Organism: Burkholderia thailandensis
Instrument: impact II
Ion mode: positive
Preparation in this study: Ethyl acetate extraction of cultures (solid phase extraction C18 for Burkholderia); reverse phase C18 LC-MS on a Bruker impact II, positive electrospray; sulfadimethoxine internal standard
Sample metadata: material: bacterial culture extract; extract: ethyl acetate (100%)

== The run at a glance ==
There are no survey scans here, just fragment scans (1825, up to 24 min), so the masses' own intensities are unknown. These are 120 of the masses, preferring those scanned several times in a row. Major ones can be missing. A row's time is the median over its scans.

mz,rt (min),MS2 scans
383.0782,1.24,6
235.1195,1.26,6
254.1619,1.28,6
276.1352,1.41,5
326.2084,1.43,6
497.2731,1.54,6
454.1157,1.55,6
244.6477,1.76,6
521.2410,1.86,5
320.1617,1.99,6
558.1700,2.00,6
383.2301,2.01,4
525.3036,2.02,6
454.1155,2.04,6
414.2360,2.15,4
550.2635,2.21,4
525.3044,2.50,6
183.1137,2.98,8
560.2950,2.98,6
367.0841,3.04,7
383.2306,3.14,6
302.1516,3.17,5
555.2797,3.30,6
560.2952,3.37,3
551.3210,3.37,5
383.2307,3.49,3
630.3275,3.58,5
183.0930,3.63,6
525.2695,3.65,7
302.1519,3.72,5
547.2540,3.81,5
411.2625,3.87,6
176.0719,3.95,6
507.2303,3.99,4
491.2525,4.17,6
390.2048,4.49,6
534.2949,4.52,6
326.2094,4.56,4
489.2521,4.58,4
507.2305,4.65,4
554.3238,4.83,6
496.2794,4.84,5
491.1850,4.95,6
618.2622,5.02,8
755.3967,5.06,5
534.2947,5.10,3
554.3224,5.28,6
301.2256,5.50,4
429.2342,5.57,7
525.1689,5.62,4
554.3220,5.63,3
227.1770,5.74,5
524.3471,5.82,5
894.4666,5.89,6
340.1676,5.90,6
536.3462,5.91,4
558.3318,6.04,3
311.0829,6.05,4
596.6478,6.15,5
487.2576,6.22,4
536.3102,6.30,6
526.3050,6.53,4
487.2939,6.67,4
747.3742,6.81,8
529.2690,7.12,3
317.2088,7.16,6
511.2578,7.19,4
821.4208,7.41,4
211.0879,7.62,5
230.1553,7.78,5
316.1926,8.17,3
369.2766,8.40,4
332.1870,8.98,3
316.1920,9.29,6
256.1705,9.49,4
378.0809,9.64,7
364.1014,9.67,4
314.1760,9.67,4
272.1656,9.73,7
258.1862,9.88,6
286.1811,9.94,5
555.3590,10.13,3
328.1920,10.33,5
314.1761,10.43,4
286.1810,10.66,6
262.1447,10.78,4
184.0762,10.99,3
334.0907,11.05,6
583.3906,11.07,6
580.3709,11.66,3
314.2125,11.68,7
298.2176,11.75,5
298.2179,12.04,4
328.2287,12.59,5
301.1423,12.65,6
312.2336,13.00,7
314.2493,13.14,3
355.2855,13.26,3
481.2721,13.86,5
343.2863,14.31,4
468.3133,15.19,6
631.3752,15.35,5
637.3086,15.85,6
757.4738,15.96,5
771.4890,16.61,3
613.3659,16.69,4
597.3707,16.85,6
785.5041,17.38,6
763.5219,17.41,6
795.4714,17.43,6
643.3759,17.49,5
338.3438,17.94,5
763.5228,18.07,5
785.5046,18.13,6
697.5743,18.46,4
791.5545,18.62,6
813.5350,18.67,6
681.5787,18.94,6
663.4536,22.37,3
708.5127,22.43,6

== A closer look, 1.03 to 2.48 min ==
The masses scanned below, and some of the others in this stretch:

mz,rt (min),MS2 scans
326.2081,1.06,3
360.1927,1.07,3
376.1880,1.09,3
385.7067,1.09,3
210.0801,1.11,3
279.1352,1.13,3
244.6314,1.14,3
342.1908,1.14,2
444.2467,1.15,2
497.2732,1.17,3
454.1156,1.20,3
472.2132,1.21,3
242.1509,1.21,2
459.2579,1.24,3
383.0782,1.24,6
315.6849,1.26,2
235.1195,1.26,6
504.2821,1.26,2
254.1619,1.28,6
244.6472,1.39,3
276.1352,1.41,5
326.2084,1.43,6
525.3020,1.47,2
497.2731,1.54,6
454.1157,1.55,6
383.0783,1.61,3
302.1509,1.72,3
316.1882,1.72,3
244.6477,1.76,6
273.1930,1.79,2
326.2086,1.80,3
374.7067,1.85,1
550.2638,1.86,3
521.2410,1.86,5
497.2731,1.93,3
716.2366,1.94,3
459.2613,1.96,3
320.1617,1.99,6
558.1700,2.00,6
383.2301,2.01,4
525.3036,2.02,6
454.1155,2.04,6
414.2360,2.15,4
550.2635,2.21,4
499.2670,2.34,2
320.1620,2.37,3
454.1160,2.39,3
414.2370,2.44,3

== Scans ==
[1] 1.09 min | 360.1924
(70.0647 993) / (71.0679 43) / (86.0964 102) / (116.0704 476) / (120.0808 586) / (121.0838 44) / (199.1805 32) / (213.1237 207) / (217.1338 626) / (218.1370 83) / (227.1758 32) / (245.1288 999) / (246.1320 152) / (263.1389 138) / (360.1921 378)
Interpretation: Likely Phe-Pro-Pro, NC(Cc1ccccc1)C(=O)N1CCCC1C(=O)N1CCCC1C(=O)O or a close isomer (C19H25N3O4, [M+H]+). Class: Polypeptides.
Assigned peaks: m/z 70.0647 C4H8N+; m/z 86.0964 C5H12N+; m/z 116.0704 C5H10NO2+; m/z 120.0808 C8H10N+; m/z 213.1237 C10H17N2O3+ loss of C9H9NO; m/z 217.1338 C13H17N2O+ loss of C6H9NO3; m/z 245.1288 C14H17N2O2+ loss of C5H9NO2; m/z 263.1389 C14H19N2O3+ loss of C5H7NO; m/z 360.1921 C19H26N3O4+ (precursor)

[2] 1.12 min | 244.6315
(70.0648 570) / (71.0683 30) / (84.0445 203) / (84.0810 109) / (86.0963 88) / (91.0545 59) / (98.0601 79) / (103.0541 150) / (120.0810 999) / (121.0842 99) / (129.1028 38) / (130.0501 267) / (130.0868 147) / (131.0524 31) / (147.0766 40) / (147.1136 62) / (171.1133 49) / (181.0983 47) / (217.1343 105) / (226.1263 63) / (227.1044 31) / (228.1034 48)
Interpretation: No confident match or formula.

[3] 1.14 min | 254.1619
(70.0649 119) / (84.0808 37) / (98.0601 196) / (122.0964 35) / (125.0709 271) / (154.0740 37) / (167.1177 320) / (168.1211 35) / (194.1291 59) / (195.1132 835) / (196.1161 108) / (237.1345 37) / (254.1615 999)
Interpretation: [M+H]+ of C11H19N5O2; a weak lead is Verpacamide A, NC(N)=NCCCC1NC(=O)C2CCCN2C1=O or something close to it. Class: Carboxylic acids and derivatives.
Assigned peaks: m/z 70.0649 C4H8N+ loss of C7H12N4O2; m/z 84.0808 C5H10N+ loss of C6H10N4O2; m/z 98.0601 C5H8NO+ loss of C6H12N4O; m/z 122.0964 C8H12N+ loss of C3H8N4O2; m/z 125.0709 C6H9N2O+ loss of C5H11N3O; m/z 167.1177 C9H15N2O+ loss of C2H5N3O; m/z 194.1291 C10H16N3O+ loss of CH4N2O; m/z 195.1132 C10H15N2O2+ loss of CH5N3; m/z 237.1345 C11H17N4O2+ loss of NH3; m/z 254.1615 C11H20N5O2+ (precursor)

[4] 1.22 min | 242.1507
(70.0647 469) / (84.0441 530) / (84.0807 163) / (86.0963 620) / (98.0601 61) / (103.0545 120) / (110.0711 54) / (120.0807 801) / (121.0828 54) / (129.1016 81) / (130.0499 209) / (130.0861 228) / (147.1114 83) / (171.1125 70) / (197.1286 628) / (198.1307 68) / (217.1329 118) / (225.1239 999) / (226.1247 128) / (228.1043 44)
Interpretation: [M+H]+ of C11H19N3O3; a weak lead is CC(C)CC1NC(=O)C(CCC(N)=O)NC1=O or something close to it. Class: Carboxylic acids and derivatives.
Assigned peaks: m/z 70.0647 C4H8N+ loss of C7H12N2O3; m/z 84.0441 C4H6NO+ loss of C7H14N2O2; m/z 84.0807 C5H10N+ loss of C6H10N2O3; m/z 86.0963 C5H12N+ loss of C6H8N2O3; m/z 98.0601 C5H8NO+ loss of C6H12N2O2; m/z 103.0545 C8H7+; m/z 110.0711 C5H8N3+ loss of C6H12O3; m/z 120.0807 C8H10N+ loss of C3H10N2O3; m/z 129.1016 C6H13N2O+ loss of C5H7NO2; m/z 130.0499 C5H8NO3+ loss of C6H12N2; m/z 130.0861 C6H12NO2+ loss of C5H8N2O; m/z 171.1125 C8H15N2O2+ loss of C3H5NO; m/z 197.1286 C10H17N2O2+ loss of CH3NO; m/z 225.1239 C11H17N2O3+ loss of NH3

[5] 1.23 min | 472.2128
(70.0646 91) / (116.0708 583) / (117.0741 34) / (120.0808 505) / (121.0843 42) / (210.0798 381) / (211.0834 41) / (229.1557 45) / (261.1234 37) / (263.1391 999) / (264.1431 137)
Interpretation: Low-mass fragments fit 120.0808 C8H10N+, 116.0708 C5H10NO2+, 70.0646 C4H8N+.

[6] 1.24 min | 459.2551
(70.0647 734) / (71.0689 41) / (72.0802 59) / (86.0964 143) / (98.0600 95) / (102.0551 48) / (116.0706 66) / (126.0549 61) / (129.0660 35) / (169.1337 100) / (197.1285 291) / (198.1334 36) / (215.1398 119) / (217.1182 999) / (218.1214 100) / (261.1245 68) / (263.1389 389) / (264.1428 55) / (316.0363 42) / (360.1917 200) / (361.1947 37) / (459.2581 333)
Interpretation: Low-mass fragments fit 116.0706 C5H10NO2+, 86.0964 C5H12N+, 72.0802 C4H10N+, 70.0647 C4H8N+.

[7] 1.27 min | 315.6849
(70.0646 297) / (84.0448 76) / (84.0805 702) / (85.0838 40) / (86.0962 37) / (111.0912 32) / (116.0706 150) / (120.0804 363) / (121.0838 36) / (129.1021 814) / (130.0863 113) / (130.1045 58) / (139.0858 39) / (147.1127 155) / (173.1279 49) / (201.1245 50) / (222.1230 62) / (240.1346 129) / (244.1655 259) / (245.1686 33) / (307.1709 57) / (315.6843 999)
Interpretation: Low-mass fragments fit 84.0805 C5H10N+, 84.0448 C4H6NO+, 70.0646 C4H8N+.

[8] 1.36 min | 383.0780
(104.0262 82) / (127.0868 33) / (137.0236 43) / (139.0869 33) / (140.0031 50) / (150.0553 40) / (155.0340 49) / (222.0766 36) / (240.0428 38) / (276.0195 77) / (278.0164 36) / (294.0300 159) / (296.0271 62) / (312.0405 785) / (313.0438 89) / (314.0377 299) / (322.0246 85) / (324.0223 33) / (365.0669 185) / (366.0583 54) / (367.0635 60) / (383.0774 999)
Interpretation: Likely Bactobolin, CC(N)C(=O)NC1C2C(=C(O)CC(O)C2O)C(=O)OC1(C)C(Cl)Cl (C14H20Cl2N2O6, [M+H]+). Class: Benzopyrans.
Assigned peaks: m/z 104.0262 C4H7ClN+; m/z 127.0868 C6H11N2O+; m/z 137.0236 C7H5O3+; m/z 139.0869 C7H11N2O+; m/z 140.0031 C4H8Cl2N+; m/z 150.0553 C8H8NO2+; m/z 155.0340 C7H7O4+; m/z 222.0766 C11H12NO4+; m/z 240.0428 C11H11ClNO3+; m/z 276.0195 C11H12Cl2NO3+ loss of C3H9NO3; m/z 294.0300 C11H14Cl2NO4+ loss of C3H7NO2; m/z 312.0405 C11H16Cl2NO5+ (*NC1C2C(=C(O)CC(O)C2O)C(=O)OC1(C)C(Cl)Cl); m/z 322.0246 C12H14Cl2NO5+ loss of C2H7NO; m/z 365.0669 C14H19Cl2N2O5+ loss of H2O; m/z 383.0774 C14H21Cl2N2O6+ (precursor)
Structure candidates for C14H20Cl2N2O6 [M+H]+, most likely first: Bactobolin, CC(N)C(=O)NC1C2C(=C(O)CC(O)C2O)C(=O)OC1(C)C(Cl)Cl (71%); CC(N)C(=O)NC1C2C(=O)C(=O)C(O)C(O)C2COC1(C)C(Cl)Cl (3%); other (26%)

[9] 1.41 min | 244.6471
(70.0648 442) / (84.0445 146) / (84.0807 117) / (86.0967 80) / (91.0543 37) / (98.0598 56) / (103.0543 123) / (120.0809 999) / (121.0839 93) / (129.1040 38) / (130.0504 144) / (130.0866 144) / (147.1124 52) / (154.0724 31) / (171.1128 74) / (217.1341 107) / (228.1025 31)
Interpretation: No annotation.

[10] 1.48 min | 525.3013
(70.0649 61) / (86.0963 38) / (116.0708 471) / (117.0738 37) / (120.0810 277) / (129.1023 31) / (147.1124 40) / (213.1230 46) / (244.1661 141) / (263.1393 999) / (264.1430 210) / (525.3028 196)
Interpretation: Low-mass fragments fit 120.0810 C8H10N+, 116.0708 C5H10NO2+, 70.0649 C4H8N+. Tentative formulas, best first: C27H45N2O6S+ 0.20.

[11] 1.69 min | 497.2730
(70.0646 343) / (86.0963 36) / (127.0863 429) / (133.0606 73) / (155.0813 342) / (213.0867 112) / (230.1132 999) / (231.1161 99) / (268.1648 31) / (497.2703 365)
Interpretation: [M+H]+ of C22H36N6O7; a weak lead is CCC(C)C(NC(=O)C1CCCN1C(=O)CN)C(=O)N1CCCC1C(=O)NC(CC(N)=O)C(=O)O or something close to it.
Assigned peaks: m/z 70.0646 C4H8N+; m/z 127.0863 C6H11N2O+; m/z 133.0606 C4H9N2O3+; m/z 155.0813 C7H11N2O2+; m/z 213.0867 C9H13N2O4+; m/z 230.1132 C9H16N3O4+; m/z 497.2703 C22H37N6O7+ (precursor)

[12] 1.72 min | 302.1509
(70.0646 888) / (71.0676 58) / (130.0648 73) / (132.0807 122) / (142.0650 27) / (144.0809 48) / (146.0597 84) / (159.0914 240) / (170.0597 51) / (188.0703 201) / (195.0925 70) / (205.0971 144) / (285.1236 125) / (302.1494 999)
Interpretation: [M+H]+ of C16H19N3O3; a weak lead is prolyltryptophan, O=C(O)C(Cc1c[nH]c2ccccc12)NC(=O)C1CCCN1 or something close to it. Class: Carboxylic acids and derivatives.
Assigned peaks: m/z 70.0646 C4H8N+; m/z 130.0648 C9H8N+ loss of C7H12N2O3; m/z 132.0807 C9H10N+ loss of C7H10N2O3; m/z 144.0809 C10H10N+ loss of C6H10N2O3; m/z 146.0597 C9H8NO+ loss of C7H12N2O2; m/z 159.0914 C10H11N2+ loss of C6H9NO3; m/z 170.0597 C11H8NO+ loss of C5H12N2O2; m/z 188.0703 C11H10NO2+ loss of C5H10N2O; m/z 195.0925 C13H11N2+ loss of C3H9NO3; m/z 205.0971 C11H13N2O2+ loss of C5H7NO; m/z 285.1236 C16H17N2O3+ loss of NH3; m/z 302.1494 C16H20N3O3+ (precursor)

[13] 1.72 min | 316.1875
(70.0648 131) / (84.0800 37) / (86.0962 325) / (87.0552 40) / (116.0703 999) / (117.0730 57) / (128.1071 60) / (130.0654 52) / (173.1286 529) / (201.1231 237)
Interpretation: Ion C14H26N3O5+, likely [M+H]+ of C14H25N3O5; structure open. Class: Carboxylic acids and derivatives.
Assigned peaks: m/z 70.0648 C4H8N+; m/z 86.0962 C5H12N+; m/z 87.0552 C3H7N2O+; m/z 116.0703 C5H10NO2+; m/z 128.1071 C7H14NO+ loss of C7H12N2O4; m/z 130.0654 C9H8N+; m/z 173.1286 C8H17N2O2+ loss of C6H9NO3; m/z 201.1231 C9H17N2O3+ loss of C5H9NO2
Structure candidates for C14H25N3O5 [M+H]+, most likely first: Ser-Ile-Pro, CCC(C)C(NC(=O)C(N)CO)C(=O)N1CCCC1C(=O)O (22%); Ser-Leu-Pro, CC(C)CC(NC(=O)C(N)CO)C(=O)N1CCCC1C(=O)O (17%); other (61%)

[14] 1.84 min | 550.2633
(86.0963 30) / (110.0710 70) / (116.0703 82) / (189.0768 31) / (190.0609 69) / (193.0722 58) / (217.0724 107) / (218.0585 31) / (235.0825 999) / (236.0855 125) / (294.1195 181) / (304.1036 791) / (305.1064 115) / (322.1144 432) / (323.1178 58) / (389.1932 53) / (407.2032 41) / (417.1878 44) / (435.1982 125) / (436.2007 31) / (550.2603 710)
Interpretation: Ion C24H36N7O8+, likely [M+H]+ of C24H35N7O8; structure open. Class: Polypeptides.
Assigned peaks: m/z 110.0710 C5H8N3+; m/z 116.0703 C5H10NO2+; m/z 190.0609 C9H8N3O2+; m/z 322.1144 C13H16N5O5+; m/z 407.2032 C18H27N6O5+ loss of C6H9NO3; m/z 417.1878 C19H25N6O5+ loss of C5H11NO3; m/z 435.1982 C19H27N6O6+ loss of C5H9NO2; m/z 550.2603 C24H36N7O8+ (precursor)

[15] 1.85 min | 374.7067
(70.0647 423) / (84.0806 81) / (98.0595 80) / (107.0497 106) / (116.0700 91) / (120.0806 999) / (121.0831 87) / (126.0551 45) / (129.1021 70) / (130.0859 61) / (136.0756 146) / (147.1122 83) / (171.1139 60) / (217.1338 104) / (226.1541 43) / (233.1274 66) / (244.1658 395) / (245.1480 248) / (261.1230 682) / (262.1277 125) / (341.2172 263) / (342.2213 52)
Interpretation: Low-mass fragments fit 147.1122 C6H15N2O2+, 120.0806 C8H10N+, 116.0700 C5H10NO2+, 84.0806 C5H10N+, 70.0647 C4H8N+.

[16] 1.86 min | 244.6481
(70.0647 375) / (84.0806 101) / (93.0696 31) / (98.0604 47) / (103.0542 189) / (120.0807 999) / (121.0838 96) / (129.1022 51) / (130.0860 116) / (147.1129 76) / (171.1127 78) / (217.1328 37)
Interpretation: Unknown.

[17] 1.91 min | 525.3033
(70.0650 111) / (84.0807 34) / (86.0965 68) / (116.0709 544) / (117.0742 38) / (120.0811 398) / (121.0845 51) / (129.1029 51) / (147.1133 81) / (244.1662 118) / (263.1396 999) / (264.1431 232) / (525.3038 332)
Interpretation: Low-mass fragments fit 120.0811 C8H10N+, 116.0709 C5H10NO2+, 86.0965 C5H12N+, 70.0650 C4H8N+. Tentative formulas, best first: C27H45N2O6S+ 0.10.

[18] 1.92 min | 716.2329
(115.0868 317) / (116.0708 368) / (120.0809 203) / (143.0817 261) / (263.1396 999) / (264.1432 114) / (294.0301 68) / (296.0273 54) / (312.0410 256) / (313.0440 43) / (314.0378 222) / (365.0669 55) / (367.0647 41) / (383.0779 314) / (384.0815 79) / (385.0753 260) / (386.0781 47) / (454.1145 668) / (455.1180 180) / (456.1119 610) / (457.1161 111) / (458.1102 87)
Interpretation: Low-mass fragments fit 120.0809 C8H10N+, 116.0708 C5H10NO2+, 115.0868 C5H11N2O+.

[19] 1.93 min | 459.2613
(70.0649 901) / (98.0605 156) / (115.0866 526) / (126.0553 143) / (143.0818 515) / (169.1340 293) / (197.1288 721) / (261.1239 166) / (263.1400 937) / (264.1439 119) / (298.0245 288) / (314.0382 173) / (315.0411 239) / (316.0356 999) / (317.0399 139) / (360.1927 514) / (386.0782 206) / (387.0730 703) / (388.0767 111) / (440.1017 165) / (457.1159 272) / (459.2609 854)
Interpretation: Ion C24H35N4O5+, likely [M+H]+ of C24H34N4O5; structure open.
Assigned peaks: m/z 70.0649 C4H8N+; m/z 98.0605 C5H8NO+; m/z 115.0866 C5H11N2O+; m/z 126.0553 C6H8NO2+; m/z 143.0818 C6H11N2O2+; m/z 169.1340 C9H17N2O+; m/z 197.1288 C10H17N2O2+; m/z 261.1239 C14H17N2O3+ loss of C10H18N2O2; m/z 263.1400 C14H19N2O3+ loss of C10H16N2O2; m/z 360.1927 C19H26N3O4+ loss of C5H9NO; m/z 459.2609 C24H35N4O5+ (precursor)
Structure candidates for C24H34N4O5 [M+H]+, most likely first: CC(C)C(N)C(=O)N1CCCC1C(=O)N1CCCC1C(=O)NC(Cc1ccccc1)C(=O)O (in silico) (18%); other (82%)

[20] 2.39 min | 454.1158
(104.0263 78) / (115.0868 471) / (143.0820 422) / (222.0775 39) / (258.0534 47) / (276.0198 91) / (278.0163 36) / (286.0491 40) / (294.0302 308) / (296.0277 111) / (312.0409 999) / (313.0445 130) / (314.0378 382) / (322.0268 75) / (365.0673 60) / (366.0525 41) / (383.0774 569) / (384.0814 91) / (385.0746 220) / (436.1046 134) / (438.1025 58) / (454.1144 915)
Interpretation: Ion C17H26Cl2N3O7+, likely [M+H]+ of C17H25Cl2N3O7; structure open.
Assigned peaks: m/z 104.0263 C4H7ClN+; m/z 115.0868 C5H11N2O+; m/z 143.0820 C6H11N2O2+; m/z 258.0534 C11H13ClNO4+ loss of C6H13ClN2O3; m/z 276.0198 C11H12Cl2NO3+ loss of C6H14N2O4; m/z 294.0302 C11H14Cl2NO4+ loss of C6H12N2O3; m/z 296.0277 C8H11ClN3O7+ loss of C9H15Cl; m/z 312.0409 C11H16Cl2NO5+ loss of C6H10N2O2; m/z 322.0268 C12H14Cl2NO5+ loss of C5H12N2O2; m/z 365.0673 C14H19Cl2N2O5+ loss of C3H7NO2; m/z 366.0525 C14H18Cl2NO6+ loss of C3H8N2O; m/z 383.0774 C14H21Cl2N2O6+ loss of C3H5NO; m/z 436.1046 C17H24Cl2N3O6+ loss of H2O; m/z 454.1144 C17H26Cl2N3O7+ (precursor)
Structure candidates for C17H25Cl2N3O7 [M+H]+, most likely first: CC(N)C(=O)NC(C)C(=O)NC1C2C(=C(O)OC1(C)C(Cl)Cl)C(=O)CC(O)C2O (in silico) (9%); CC(N)C(=O)CC(NC1C2C(C(=O)CC(O)C2O)C(=O)OC1(C)C(Cl)Cl)C(N)=O (8%); other (83%)

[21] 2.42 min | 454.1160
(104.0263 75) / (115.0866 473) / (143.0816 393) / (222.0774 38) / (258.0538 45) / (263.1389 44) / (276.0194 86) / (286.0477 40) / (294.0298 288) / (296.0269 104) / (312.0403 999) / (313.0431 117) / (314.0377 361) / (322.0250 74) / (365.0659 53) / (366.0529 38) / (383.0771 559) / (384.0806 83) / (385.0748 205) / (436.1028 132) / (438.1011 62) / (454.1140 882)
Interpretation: Ion C17H26Cl2N3O7+, likely [M+H]+ of C17H25Cl2N3O7; structure open.
Assigned peaks: m/z 104.0263 C4H7ClN+; m/z 115.0866 C5H11N2O+; m/z 143.0816 C6H11N2O2+; m/z 258.0538 C11H13ClNO4+ loss of C6H13ClN2O3; m/z 263.1389 C14H19N2O3+ loss of C3H7Cl2NO4; m/z 276.0194 C11H12Cl2NO3+ loss of C6H14N2O4; m/z 294.0298 C11H14Cl2NO4+ loss of C6H12N2O3; m/z 296.0269 C8H11ClN3O7+ loss of C9H15Cl; m/z 312.0403 C11H16Cl2NO5+ loss of C6H10N2O2; m/z 322.0250 C12H14Cl2NO5+ loss of C5H12N2O2; m/z 365.0659 C14H19Cl2N2O5+ loss of C3H7NO2; m/z 383.0771 C14H21Cl2N2O6+ loss of C3H5NO; m/z 436.1028 C17H24Cl2N3O6+ loss of H2O; m/z 454.1140 C17H26Cl2N3O7+ (precursor)
Structure candidates for C17H25Cl2N3O7 [M+H]+, most likely first: CC(N)C(=O)NC(C)C(=O)NC1C2C(=C(O)OC1(C)C(Cl)Cl)C(=O)CC(O)C2O (in silico) (9%); CC(N)C(=O)CC(NC1C2C(C(=O)CC(O)C2O)C(=O)OC1(C)C(Cl)Cl)C(N)=O (8%); other (83%)

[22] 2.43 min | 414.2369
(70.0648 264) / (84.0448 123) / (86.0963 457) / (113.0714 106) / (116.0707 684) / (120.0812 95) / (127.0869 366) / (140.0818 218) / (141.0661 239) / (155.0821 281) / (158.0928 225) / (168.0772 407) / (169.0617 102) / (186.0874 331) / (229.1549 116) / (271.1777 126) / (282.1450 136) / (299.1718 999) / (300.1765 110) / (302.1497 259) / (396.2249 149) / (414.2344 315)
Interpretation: Ion C18H32N5O6+, likely [M+H]+ of C18H31N5O6; structure open.
Assigned peaks: m/z 70.0648 C4H8N+; m/z 84.0448 C4H6NO+; m/z 86.0963 C5H12N+; m/z 113.0714 C5H9N2O+; m/z 116.0707 C5H10NO2+; m/z 120.0812 C8H10N+; m/z 127.0869 C6H11N2O+; m/z 140.0818 C6H10N3O+; m/z 141.0661 C6H9N2O2+; m/z 155.0821 C7H11N2O2+; m/z 158.0928 C6H12N3O2+; m/z 168.0772 C7H10N3O2+; m/z 169.0617 C7H9N2O3+; m/z 186.0874 C7H12N3O3+; m/z 229.1549 C11H21N2O3+ loss of C7H11N3O3; m/z 271.1777 C12H23N4O3+ loss of C6H9NO3; m/z 282.1450 C13H20N3O4+ loss of C5H12N2O2; m/z 299.1718 C13H23N4O4+ loss of C5H9NO2; m/z 302.1497 C16H20N3O3+; m/z 396.2249 C18H30N5O5+ loss of H2O; m/z 414.2344 C18H32N5O6+ (precursor)

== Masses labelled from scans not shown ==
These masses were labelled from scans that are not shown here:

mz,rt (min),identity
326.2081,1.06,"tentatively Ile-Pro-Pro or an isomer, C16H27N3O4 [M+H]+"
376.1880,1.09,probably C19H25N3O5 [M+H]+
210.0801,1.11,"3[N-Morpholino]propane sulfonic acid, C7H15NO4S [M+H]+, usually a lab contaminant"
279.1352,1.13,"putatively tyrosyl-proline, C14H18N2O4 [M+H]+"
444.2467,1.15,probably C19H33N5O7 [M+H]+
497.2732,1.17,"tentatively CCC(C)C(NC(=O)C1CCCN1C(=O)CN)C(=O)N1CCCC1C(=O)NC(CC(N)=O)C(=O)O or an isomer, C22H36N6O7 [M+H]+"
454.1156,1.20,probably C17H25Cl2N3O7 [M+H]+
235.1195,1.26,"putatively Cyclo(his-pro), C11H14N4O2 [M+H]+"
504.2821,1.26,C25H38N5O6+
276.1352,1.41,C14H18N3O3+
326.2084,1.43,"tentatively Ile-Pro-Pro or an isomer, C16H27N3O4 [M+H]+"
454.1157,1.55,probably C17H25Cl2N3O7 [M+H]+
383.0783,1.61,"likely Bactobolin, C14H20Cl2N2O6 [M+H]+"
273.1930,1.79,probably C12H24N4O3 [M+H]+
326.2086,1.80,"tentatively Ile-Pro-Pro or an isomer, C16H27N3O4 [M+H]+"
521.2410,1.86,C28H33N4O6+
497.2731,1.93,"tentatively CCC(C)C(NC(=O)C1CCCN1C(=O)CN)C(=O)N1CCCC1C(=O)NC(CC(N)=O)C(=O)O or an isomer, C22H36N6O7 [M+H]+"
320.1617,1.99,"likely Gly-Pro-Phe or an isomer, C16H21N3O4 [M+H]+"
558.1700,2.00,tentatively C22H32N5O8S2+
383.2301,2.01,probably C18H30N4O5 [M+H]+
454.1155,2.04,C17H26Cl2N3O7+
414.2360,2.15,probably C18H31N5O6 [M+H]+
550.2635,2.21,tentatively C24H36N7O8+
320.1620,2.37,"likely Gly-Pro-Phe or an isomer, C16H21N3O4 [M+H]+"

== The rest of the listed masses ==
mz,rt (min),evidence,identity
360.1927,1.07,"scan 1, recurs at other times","likely Phe-Pro-Pro or an isomer, C19H25N3O4 [M+H]+ (perhaps background, or a peak's tail)"
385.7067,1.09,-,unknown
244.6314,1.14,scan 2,unknown
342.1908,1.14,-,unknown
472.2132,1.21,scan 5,unknown
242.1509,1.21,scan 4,"tentatively CC(C)CC1NC(=O)C(CCC(N)=O)NC1=O or an isomer, C11H19N3O3 [M+H]+"
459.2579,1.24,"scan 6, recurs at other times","unknown (perhaps background, or a peak's tail)"
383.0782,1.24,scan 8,"likely Bactobolin, C14H20Cl2N2O6 [M+H]+"
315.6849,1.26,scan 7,unknown
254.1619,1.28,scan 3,"tentatively Verpacamide A or an isomer, C11H19N5O2 [M+H]+"
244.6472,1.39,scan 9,unknown
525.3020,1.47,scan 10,unknown
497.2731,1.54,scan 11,"tentatively CCC(C)C(NC(=O)C1CCCN1C(=O)CN)C(=O)N1CCCC1C(=O)NC(CC(N)=O)C(=O)O or an isomer, C22H36N6O7 [M+H]+"
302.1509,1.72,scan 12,"tentatively prolyltryptophan or an isomer, C16H19N3O3 [M+H]+"
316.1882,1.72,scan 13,probably C14H25N3O5 [M+H]+
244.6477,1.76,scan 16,unknown
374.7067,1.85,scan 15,unknown
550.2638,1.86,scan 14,probably C24H35N7O8 [M+H]+
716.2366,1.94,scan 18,unknown
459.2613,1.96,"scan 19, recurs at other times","probably C24H34N4O5 [M+H]+ (perhaps background, or a peak's tail)"
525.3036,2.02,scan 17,unknown
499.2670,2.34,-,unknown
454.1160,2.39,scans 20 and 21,probably C17H25Cl2N3O7 [M+H]+
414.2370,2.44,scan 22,probably C18H31N5O6 [M+H]+